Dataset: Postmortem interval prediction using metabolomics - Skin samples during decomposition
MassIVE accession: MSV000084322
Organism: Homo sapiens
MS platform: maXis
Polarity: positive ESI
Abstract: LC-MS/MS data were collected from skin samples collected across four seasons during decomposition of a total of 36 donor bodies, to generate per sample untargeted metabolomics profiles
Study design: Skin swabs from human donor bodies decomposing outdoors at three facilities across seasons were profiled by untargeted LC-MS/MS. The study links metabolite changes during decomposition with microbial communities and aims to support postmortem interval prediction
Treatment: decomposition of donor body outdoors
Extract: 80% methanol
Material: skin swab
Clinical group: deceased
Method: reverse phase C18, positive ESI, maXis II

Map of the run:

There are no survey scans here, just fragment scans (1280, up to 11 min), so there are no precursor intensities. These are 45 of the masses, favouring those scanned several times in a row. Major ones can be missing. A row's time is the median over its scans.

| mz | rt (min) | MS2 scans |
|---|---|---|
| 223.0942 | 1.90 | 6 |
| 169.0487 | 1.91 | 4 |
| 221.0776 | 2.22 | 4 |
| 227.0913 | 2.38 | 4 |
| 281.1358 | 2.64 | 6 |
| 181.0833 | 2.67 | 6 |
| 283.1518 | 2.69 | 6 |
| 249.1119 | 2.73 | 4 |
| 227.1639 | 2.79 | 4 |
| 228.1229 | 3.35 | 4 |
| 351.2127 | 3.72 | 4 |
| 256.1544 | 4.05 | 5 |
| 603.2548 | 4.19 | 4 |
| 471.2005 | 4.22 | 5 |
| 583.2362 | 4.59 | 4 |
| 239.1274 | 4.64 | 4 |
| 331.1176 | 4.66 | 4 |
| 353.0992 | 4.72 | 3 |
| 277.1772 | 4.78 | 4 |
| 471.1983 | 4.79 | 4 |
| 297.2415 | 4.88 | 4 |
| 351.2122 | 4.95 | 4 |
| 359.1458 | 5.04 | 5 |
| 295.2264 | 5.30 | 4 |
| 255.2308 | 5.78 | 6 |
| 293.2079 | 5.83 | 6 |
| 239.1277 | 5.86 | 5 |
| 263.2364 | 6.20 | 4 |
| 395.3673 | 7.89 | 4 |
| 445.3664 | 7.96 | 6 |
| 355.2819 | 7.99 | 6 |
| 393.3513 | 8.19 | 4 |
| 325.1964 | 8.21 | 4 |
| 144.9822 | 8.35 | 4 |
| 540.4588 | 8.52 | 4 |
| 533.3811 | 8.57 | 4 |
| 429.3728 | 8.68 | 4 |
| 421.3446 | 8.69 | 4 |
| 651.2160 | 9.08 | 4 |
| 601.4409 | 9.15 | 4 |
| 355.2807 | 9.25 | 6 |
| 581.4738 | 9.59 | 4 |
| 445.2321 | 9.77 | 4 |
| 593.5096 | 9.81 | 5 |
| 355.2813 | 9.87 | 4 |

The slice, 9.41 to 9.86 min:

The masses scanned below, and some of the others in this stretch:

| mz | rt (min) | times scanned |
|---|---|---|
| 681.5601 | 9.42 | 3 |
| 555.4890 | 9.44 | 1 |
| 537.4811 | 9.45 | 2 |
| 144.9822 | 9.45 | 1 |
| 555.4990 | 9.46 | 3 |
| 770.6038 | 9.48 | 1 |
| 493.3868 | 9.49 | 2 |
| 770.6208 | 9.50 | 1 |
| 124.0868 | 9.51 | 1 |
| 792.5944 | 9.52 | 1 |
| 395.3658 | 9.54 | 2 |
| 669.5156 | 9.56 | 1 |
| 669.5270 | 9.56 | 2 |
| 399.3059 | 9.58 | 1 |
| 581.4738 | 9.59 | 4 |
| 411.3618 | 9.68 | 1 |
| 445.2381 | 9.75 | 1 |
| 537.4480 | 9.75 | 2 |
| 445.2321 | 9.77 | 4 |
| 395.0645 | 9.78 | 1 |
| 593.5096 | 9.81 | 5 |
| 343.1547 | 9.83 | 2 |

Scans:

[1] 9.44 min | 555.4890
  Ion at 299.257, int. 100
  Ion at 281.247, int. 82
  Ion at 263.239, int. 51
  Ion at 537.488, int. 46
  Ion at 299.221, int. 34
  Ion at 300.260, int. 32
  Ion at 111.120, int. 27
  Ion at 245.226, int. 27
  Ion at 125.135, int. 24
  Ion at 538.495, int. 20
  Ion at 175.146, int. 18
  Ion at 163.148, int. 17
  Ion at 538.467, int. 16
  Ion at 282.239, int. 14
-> Mass differences fit NH3 to 538.467.

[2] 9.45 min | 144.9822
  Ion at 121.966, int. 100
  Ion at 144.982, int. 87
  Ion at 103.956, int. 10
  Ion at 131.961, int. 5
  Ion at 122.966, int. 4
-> The ion is C5H2N2NaS+. A better scan would help confirm this. Some main peaks are unassigned, so the spectrum may be mixed.

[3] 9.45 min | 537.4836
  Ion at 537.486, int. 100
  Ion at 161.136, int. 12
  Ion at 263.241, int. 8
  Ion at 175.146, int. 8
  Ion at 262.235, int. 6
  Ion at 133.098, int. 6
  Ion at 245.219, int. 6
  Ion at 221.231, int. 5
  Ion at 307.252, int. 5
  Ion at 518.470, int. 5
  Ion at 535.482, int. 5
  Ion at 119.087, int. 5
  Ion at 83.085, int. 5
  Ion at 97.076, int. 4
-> Fragments with one fitting formula: 83.085 C6H11+.

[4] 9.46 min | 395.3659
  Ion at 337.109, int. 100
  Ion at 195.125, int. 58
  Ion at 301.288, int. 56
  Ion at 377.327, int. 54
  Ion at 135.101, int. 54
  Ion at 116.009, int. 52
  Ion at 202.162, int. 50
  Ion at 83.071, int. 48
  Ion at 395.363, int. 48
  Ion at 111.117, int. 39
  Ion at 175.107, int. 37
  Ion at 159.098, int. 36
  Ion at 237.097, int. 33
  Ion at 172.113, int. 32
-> Best ion formula, uncertain: C29H47+. A better scan would help confirm this. Some main peaks are unassigned, so the spectrum may be mixed.

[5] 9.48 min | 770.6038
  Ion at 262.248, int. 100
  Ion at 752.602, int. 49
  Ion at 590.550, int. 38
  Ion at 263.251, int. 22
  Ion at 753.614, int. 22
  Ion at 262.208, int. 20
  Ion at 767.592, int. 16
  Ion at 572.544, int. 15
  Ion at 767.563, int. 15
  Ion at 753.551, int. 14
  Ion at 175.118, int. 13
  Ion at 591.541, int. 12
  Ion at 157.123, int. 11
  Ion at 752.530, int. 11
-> Best ion formula, uncertain: C44H84NO9+. A better scan would help confirm this.

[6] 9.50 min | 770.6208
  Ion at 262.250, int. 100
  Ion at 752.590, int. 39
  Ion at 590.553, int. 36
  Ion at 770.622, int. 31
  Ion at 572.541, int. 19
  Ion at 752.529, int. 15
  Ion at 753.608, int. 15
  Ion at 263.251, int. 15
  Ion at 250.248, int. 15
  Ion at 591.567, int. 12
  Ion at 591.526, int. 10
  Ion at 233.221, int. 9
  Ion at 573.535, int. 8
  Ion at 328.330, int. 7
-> The ion is C44H84NO9+. A better scan would help confirm this.

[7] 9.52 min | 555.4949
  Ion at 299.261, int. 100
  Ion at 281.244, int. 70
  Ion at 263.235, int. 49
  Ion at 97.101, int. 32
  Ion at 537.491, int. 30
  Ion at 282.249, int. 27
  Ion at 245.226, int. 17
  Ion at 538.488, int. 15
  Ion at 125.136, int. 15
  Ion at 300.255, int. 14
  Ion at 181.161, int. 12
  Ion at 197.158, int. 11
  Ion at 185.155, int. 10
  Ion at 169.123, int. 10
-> Best ion formula, uncertain: C34H67O5+.
Annotated peaks: 537.491 C34H65O4+ (loss of H2O); 299.261 C18H35O3+; 263.235 C18H31O+; 245.226 C18H29+; 185.155 C11H21O2+; 169.123 C10H17O2+; 97.101 C7H13+

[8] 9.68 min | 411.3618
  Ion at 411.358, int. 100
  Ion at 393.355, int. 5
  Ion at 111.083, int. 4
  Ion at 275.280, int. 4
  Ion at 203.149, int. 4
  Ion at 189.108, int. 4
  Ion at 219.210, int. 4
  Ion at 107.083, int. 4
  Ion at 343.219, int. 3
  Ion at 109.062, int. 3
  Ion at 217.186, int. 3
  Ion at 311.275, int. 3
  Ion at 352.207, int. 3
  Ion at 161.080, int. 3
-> Best ion formula, uncertain: C29H47O+.

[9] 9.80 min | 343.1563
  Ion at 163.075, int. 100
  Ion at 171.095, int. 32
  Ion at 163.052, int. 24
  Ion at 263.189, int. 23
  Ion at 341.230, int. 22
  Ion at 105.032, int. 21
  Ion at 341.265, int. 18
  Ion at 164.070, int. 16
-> The ion is C20H23O5+. A better scan would help confirm this.

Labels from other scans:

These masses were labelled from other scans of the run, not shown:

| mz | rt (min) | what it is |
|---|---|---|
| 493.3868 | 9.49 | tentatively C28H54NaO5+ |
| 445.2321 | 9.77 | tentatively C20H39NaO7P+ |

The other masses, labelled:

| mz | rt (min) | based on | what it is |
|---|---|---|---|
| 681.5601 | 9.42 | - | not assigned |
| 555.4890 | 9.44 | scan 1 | not assigned |
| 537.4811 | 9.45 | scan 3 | not assigned |
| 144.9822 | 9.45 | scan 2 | probably C5H2N2NaS+ (the spectrum may be mixed) |
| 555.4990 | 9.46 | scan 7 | tentatively C34H67O5+ |
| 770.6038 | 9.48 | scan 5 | tentatively C44H84NO9+ |
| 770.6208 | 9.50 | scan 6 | probably C44H84NO9+ |
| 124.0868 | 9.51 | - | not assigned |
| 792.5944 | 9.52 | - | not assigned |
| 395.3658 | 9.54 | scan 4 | tentatively C29H47+ (the spectrum may be mixed) |
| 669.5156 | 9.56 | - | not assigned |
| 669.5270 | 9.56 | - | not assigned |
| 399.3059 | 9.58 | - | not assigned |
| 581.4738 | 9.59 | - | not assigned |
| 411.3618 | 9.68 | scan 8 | tentatively C29H47O+ |
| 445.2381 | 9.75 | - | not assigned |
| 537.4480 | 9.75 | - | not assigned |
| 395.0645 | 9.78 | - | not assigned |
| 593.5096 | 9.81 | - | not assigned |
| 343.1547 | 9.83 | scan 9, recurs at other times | probably C20H23O5+ (perhaps background, or a peak's tail) |